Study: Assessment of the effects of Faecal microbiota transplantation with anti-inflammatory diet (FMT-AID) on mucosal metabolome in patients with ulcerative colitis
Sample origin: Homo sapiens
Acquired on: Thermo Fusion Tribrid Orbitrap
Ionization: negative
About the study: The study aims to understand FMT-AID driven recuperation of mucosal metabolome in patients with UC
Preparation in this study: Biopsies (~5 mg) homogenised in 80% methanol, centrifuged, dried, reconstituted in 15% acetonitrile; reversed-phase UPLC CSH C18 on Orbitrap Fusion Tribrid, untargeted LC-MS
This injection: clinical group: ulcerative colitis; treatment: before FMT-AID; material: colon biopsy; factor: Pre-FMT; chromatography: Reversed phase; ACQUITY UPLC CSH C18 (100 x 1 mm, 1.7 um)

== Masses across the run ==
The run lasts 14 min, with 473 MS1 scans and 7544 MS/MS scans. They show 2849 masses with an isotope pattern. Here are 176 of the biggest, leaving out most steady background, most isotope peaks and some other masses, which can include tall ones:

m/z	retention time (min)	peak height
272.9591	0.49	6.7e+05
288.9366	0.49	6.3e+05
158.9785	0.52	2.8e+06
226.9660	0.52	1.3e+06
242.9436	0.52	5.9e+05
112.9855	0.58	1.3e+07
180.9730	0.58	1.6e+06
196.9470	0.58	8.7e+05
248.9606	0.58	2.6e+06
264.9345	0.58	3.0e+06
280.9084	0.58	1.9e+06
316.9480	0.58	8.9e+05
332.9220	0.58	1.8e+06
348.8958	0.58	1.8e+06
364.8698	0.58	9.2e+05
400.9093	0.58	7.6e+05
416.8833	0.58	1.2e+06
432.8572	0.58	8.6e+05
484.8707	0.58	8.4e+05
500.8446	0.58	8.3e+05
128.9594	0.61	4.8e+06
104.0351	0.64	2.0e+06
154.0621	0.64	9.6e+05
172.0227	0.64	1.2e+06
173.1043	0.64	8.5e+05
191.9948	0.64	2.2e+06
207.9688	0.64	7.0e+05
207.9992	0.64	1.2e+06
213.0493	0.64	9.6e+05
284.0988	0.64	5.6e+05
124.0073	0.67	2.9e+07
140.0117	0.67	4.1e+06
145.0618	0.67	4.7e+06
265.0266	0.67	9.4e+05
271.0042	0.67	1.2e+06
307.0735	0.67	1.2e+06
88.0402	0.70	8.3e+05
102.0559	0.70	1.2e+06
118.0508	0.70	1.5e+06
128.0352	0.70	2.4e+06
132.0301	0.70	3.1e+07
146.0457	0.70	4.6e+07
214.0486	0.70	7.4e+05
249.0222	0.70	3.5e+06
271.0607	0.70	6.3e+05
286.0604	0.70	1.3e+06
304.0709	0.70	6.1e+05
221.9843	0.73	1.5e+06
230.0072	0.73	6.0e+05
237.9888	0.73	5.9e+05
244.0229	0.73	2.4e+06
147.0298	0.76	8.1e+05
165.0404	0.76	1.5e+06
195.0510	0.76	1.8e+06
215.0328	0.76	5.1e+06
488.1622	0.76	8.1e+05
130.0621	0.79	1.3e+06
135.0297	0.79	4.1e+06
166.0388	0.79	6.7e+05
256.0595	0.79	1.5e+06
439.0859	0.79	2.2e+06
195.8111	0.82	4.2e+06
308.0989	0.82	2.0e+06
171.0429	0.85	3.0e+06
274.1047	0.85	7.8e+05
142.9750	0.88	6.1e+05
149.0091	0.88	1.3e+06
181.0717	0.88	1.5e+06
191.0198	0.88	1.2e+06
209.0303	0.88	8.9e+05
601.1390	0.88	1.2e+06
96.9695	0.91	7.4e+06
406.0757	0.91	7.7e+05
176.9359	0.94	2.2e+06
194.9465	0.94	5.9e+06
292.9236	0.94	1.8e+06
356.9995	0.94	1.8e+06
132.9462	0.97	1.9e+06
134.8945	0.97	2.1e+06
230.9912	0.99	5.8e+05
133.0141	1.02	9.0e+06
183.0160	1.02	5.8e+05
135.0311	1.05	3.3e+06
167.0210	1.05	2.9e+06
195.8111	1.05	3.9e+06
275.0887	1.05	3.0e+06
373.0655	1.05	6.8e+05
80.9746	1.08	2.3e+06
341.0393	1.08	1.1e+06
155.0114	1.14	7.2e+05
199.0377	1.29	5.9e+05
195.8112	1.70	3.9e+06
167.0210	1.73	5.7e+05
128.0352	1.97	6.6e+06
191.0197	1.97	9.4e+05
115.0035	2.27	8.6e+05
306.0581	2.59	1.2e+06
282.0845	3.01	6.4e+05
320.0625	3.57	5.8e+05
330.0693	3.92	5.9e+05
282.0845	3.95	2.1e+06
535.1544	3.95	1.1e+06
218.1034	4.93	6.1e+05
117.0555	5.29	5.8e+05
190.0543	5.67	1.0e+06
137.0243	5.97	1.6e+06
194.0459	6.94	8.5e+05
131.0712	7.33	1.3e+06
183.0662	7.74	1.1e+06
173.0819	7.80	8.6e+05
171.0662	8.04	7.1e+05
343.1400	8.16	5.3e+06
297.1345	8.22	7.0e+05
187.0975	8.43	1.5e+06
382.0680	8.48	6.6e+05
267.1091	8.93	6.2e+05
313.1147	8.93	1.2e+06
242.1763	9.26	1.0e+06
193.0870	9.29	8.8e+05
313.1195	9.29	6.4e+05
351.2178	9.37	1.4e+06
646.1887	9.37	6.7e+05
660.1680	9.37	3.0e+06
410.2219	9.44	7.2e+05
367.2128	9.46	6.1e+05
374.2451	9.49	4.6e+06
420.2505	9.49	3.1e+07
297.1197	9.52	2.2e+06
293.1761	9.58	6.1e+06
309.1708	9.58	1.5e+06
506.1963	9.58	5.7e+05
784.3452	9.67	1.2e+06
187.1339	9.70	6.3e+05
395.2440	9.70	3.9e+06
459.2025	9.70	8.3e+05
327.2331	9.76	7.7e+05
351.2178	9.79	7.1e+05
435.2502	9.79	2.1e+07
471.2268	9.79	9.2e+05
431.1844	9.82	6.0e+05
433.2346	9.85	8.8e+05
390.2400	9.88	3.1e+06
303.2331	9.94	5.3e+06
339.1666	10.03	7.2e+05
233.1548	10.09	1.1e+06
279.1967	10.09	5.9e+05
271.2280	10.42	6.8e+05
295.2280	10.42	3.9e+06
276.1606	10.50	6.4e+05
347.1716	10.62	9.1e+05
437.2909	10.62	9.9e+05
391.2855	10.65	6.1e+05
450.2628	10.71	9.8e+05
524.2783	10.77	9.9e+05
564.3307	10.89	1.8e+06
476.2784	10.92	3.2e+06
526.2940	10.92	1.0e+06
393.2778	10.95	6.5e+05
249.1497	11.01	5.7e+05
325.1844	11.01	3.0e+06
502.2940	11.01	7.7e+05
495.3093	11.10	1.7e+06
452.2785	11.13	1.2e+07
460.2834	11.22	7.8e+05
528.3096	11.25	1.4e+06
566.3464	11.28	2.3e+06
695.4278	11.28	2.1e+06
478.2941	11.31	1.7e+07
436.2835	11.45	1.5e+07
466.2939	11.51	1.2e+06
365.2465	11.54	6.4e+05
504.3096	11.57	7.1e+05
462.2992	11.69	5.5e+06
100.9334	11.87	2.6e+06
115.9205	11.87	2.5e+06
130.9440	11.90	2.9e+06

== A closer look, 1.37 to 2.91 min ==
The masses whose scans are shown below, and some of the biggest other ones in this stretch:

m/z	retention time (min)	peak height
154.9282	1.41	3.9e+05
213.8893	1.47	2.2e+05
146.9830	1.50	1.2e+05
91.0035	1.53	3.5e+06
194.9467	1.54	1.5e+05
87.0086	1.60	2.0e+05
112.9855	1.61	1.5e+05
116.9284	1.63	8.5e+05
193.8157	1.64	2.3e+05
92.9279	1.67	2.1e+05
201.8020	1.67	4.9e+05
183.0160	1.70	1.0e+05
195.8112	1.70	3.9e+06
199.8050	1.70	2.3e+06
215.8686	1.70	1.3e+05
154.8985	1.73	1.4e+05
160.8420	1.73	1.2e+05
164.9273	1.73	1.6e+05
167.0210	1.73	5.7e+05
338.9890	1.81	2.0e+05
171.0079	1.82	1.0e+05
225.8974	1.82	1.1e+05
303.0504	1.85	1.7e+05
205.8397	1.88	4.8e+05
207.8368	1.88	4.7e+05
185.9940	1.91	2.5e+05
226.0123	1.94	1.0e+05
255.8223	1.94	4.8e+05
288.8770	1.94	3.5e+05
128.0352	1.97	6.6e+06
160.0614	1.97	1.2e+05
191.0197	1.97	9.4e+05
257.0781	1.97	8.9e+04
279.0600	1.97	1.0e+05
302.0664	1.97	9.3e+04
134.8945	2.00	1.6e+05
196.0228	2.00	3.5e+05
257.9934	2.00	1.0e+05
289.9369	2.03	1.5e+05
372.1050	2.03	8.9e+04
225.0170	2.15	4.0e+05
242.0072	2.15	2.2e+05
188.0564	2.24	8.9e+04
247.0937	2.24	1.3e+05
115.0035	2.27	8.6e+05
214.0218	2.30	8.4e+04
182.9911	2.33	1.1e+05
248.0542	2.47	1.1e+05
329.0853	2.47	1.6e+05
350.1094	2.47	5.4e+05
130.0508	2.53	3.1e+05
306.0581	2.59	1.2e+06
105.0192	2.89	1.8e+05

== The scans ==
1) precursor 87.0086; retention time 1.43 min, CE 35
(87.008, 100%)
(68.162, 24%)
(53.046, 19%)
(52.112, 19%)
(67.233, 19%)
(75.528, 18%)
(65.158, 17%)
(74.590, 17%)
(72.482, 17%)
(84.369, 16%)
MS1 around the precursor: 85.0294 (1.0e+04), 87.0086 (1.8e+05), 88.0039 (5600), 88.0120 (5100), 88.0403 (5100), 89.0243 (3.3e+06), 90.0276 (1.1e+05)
Ion formula C3H3O3-; adduct and structure open. Possibly formed in the source. Much of the strong signal is not assigned to this ion.

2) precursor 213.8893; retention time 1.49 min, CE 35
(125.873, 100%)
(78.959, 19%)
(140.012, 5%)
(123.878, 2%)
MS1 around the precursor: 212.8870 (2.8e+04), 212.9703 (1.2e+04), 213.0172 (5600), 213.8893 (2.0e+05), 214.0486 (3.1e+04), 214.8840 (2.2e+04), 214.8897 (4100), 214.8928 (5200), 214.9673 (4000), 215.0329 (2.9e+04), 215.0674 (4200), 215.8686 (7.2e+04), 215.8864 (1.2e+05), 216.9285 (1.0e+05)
Reads as inorganic or metal-containing ion.

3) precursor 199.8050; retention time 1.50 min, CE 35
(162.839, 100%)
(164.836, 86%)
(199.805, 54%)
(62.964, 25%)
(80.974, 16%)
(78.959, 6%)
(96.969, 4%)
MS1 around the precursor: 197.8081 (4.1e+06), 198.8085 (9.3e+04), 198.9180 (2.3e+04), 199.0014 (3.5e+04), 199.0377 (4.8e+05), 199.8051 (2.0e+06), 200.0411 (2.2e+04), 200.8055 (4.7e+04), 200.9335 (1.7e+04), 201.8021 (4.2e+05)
Reads as inorganic or metal-containing ion.

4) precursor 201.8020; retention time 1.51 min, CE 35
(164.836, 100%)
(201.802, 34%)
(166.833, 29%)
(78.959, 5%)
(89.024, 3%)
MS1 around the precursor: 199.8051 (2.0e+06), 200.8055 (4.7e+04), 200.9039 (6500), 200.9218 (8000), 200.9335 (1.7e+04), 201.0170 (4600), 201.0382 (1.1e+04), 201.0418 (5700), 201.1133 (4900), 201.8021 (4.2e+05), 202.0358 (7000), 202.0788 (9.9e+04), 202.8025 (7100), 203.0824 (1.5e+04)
Reads as inorganic or metal-containing ion.

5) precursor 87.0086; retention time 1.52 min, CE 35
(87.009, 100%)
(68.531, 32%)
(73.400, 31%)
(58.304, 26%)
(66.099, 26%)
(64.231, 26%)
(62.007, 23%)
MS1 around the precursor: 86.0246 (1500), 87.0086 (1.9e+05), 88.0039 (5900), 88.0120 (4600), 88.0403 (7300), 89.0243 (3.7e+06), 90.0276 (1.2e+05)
Ion formula probably C3H3O3-. This ion alone may not settle the call. Much of the strong signal is not assigned to this ion.

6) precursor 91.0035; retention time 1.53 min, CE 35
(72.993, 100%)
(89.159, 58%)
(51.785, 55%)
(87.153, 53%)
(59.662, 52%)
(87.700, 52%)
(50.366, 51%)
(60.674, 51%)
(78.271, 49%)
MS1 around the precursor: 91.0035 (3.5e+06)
Ion formula C2H3O4-; adduct and structure open. This scan alone may not settle the call. Much of the strong signal is not assigned to this ion.

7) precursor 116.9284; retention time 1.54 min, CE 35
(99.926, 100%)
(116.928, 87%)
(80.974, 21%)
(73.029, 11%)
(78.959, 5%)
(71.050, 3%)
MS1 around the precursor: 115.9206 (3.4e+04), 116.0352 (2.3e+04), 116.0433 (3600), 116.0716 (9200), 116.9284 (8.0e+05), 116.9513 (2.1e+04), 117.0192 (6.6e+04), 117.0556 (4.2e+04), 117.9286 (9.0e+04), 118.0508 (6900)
Reads as inorganic or metal-containing ion.

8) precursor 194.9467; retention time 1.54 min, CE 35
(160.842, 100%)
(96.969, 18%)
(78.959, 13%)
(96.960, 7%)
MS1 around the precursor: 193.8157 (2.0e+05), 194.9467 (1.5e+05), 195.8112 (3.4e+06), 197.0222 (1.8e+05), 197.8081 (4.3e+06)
Reads as inorganic or metal-containing ion.

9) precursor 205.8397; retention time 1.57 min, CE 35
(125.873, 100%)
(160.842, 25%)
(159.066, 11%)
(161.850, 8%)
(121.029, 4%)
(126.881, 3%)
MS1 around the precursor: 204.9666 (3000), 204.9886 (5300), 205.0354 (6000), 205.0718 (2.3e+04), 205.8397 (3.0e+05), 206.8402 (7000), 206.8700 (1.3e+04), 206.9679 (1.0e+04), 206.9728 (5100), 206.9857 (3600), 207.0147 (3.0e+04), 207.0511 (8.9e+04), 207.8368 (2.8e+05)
Reads as inorganic or metal-containing ion.

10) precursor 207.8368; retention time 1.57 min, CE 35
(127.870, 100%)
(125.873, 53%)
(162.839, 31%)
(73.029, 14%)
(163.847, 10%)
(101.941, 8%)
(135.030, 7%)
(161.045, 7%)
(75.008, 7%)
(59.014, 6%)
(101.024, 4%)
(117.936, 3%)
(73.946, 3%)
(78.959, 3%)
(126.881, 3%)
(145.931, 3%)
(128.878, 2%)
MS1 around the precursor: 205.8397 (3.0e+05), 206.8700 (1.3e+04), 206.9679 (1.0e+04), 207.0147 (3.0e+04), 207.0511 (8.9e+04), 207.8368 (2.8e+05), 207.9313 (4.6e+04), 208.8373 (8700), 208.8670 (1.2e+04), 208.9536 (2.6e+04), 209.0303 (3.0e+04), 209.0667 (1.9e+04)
Reads as inorganic or metal-containing ion.

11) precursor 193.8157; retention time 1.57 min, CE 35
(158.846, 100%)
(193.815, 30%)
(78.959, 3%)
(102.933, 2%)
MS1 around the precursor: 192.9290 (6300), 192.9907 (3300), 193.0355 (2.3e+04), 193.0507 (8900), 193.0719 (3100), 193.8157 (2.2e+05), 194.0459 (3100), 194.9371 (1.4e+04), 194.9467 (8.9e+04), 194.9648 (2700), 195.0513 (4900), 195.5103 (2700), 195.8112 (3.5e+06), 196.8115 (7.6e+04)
Reads as inorganic or metal-containing ion. This scan alone may not settle the call.

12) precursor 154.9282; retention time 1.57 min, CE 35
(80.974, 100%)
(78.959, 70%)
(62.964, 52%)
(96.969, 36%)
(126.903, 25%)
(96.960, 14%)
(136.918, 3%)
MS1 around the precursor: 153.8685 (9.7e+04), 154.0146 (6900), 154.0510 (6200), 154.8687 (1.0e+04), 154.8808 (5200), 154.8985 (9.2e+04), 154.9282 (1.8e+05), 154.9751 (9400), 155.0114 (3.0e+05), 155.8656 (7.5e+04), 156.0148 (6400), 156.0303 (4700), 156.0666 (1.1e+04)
Reads as inorganic or metal-containing ion. The spectrum may be mixed.

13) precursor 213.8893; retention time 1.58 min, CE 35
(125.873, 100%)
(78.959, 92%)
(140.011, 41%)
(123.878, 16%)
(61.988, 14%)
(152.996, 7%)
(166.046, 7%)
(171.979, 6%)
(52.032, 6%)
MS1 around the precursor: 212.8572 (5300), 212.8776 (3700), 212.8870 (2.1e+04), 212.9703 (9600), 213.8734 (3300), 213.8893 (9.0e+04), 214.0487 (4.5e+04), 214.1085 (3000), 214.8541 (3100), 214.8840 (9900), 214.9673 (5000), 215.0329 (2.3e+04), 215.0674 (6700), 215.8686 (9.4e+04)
Reads as inorganic or metal-containing ion.

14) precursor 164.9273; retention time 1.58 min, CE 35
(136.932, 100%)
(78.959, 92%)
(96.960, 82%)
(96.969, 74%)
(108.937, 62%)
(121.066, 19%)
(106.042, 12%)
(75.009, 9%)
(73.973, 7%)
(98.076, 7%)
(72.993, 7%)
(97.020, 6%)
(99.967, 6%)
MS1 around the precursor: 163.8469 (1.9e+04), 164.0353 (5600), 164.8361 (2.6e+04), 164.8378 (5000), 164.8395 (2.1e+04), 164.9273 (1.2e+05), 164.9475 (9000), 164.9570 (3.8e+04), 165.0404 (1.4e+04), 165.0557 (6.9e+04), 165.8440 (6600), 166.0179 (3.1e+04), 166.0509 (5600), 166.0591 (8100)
Reads as inorganic or metal-containing ion. The spectrum may be mixed.

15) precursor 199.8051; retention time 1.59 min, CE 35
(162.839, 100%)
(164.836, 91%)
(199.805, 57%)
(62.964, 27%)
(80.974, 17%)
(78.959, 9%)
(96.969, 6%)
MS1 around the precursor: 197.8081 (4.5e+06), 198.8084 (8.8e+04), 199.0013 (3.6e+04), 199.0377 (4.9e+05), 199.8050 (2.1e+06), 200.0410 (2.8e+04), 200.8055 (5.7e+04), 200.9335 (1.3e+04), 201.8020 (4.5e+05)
Reads as inorganic or metal-containing ion.

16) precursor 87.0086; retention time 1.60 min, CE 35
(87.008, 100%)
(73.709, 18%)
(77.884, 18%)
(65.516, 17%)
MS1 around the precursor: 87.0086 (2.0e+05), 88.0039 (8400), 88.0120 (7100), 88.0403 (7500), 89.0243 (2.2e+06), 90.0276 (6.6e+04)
Ion formula probably C3H3O3-. This ion alone may not settle the call.

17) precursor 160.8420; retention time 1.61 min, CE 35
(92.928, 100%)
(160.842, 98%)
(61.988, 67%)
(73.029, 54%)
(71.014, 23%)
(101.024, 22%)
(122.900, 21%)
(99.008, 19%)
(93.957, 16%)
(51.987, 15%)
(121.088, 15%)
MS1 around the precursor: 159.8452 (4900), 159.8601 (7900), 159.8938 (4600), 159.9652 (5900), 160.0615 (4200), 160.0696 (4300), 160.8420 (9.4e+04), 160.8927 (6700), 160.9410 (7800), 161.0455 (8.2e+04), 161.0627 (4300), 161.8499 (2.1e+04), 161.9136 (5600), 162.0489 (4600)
Reads as inorganic or metal-containing ion. This scan alone may not settle the call. The spectrum may be mixed.

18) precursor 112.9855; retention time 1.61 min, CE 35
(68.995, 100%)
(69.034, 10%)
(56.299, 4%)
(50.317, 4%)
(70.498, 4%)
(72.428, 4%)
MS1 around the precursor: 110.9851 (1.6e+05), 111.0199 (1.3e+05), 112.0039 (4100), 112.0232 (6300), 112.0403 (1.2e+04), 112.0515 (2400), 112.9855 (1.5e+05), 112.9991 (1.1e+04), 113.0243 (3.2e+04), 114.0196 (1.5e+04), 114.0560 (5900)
[M-H]- of C2HF3O2, probably Trifluoroacetic acid, O=C(O)C(F)(F)F. Class: Carboxylic acids and derivatives. This scan alone may not settle the call.
Annotated peaks: 68.995 CF3- loss of CO2
Possible structures for C2HF3O2 [M-H]- (probability): Trifluoroacetic acid, O=C(O)C(F)(F)F: 0.76; other: 0.24

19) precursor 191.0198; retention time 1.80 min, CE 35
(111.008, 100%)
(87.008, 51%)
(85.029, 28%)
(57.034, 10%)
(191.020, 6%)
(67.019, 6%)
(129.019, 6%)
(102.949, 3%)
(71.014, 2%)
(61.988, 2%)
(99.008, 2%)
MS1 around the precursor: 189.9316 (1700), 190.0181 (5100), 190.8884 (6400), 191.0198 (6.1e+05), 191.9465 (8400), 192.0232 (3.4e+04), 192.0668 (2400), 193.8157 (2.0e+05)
[M-H]-, C6H8O7, O=C(O)CC(O)(CC(=O)O)C(=O)O, Citric acid [level 2]. Class: Organic acids and derivatives / Carboxylic acids and derivatives.
Annotated peaks: 57.034 C3H5O- loss of C3H2O6; 67.019 C4H3O- loss of C2H4O6; 85.029 C4H5O2- loss of C2H2O5; 87.008 C3H3O3- loss of C3H4O4; 111.008 C5H3O3- loss of CH4O4; 129.019 C5H5O4- loss of CH2O3; 191.020 C6H7O7- (precursor)

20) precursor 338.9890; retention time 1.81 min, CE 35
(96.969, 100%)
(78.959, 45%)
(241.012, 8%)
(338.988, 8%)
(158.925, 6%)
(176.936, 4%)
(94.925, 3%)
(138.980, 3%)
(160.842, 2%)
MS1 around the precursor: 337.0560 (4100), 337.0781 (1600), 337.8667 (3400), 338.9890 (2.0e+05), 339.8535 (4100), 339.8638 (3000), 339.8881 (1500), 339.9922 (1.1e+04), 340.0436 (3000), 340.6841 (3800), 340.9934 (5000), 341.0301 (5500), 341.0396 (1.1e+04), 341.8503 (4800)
Ion C6H13O12P2-, likely [M-H]- of C6H14O12P2; structure open. Class: Organooxygen compounds.
Annotated peaks: 78.959 O3P-; 96.969 H2O4P-; 241.012 C6H10O8P- loss of H3PO4; 338.988 C6H13O12P2- (precursor)

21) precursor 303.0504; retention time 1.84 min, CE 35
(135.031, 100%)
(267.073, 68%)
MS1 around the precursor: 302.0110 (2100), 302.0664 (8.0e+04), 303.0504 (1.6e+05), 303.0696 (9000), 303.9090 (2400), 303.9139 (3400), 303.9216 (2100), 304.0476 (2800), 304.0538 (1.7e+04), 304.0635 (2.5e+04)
[M+Cl]- of C10H12N4O5, probably Inosine, O=c1nc[nH]c2c1ncn2C1OC(CO)C(O)C1O.
Annotated peaks: 135.031 C5H3N4O- (*n1cnc2c(=O)nc[nH]c21); 267.073 C10H11N4O5- loss of HCl
Possible structures for C10H12N4O5 [M+Cl]- (probability): Inosine, O=c1nc[nH]c2c1ncn2C1OC(CO)C(O)C1O: 0.78; other: 0.22

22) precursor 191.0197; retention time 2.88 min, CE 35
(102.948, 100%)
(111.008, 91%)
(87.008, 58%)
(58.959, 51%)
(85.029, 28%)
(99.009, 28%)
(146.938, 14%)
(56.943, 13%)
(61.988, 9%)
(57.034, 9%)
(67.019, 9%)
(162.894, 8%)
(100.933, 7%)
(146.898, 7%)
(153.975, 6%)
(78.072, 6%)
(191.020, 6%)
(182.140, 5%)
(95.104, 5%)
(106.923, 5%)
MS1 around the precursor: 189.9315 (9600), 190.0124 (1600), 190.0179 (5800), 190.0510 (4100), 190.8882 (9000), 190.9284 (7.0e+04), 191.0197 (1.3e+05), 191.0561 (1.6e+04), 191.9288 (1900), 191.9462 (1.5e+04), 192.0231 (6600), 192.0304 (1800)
[M-H]- of C6H8O7: Citric acid, O=C(O)CC(O)(CC(=O)O)C(=O)O. Class: Carboxylic acids and derivatives.
Annotated peaks: 57.034 C3H5O- loss of C3H2O6; 67.019 C4H3O- loss of C2H4O6; 85.029 C4H5O2- loss of C2H2O5; 87.008 C3H3O3- loss of C3H4O4; 99.009 C4H3O3- loss of C2H4O4; 111.008 C5H3O3- loss of CH4O4; 191.020 C6H7O7- (precursor)
Possible structures for C6H8O7 [M-H]- (probability): Citric acid, O=C(O)CC(O)(CC(=O)O)C(=O)O: 0.93; other: 0.07

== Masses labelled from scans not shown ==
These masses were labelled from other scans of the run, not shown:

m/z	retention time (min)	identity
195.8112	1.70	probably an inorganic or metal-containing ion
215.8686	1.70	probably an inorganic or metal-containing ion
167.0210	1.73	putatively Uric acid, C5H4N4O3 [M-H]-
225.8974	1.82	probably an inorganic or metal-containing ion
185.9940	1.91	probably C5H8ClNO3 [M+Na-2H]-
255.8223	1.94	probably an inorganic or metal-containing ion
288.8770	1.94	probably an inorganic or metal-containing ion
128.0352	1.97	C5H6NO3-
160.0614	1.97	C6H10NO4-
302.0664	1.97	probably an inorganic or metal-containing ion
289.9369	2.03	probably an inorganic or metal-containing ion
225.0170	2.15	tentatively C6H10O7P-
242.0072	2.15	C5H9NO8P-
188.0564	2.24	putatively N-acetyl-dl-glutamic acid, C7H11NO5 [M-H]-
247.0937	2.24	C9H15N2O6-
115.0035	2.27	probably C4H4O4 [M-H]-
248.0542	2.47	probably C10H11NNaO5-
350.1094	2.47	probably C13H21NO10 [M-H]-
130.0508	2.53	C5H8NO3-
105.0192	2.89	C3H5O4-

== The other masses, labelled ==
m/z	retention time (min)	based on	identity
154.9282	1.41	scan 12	probably an inorganic or metal-containing ion
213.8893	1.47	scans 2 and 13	probably an inorganic or metal-containing ion
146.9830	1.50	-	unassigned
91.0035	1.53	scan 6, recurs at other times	probably C2H3O4- (the spectrum may be mixed) (perhaps background, or a peak's tail)
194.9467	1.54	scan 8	probably an inorganic or metal-containing ion
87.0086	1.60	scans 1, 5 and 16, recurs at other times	probably C3H3O3- (the spectrum may be mixed) (perhaps background, or a peak's tail)
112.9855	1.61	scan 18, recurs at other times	likely Trifluoroacetic acid, C2HF3O2 [M-H]-, usually a lab contaminant (perhaps background, or a peak's tail)
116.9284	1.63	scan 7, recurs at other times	probably an inorganic or metal-containing ion (perhaps background, or a peak's tail)
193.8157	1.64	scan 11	probably an inorganic or metal-containing ion
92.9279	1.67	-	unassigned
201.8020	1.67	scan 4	probably an inorganic or metal-containing ion
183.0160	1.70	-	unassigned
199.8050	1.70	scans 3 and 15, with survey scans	probably an isotope peak of 197.8081
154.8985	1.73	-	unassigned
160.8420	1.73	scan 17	probably an inorganic or metal-containing ion
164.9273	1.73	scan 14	probably an inorganic or metal-containing ion
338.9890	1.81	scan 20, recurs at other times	probably C6H14O12P2 [M-H]- (perhaps background, or a peak's tail)
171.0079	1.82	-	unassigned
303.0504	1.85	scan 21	likely Inosine, C10H12N4O5 [M+Cl]-
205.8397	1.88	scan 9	probably an inorganic or metal-containing ion
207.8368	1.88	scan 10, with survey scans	probably an isotope peak of 205.8397
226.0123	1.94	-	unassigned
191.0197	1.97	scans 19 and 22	putatively Citric acid, C6H8O7 [M-H]-
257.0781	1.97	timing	probably [2M-H]- of the molecule that gives 128.0352 (C5H7NO3)
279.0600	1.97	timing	probably [2M+Na-2H]- of the molecule that gives 128.0352 (C5H7NO3)
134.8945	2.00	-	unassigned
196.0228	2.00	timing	probably [M-H+HCOONa]- of the molecule that gives 128.0352 (C5H7NO3)
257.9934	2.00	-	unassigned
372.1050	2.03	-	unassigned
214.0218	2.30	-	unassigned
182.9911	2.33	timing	probably [M-H+HCOONa]- of the molecule that gives 115.0035 (C4H4O4)
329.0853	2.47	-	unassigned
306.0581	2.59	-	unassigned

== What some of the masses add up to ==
- At 1.97 min, 4 masses probably come from one molecule, C5H7NO3: 128.0352 [M-H]-, 196.0228 [M-H+HCOONa]-, 257.0781 [2M-H]- and 279.0600 [2M+Na-2H]-.
- At 2.27 min, 2 masses probably come from one molecule, C4H4O4: 115.0035 [M-H]- and 182.9911 [M-H+HCOONa]-.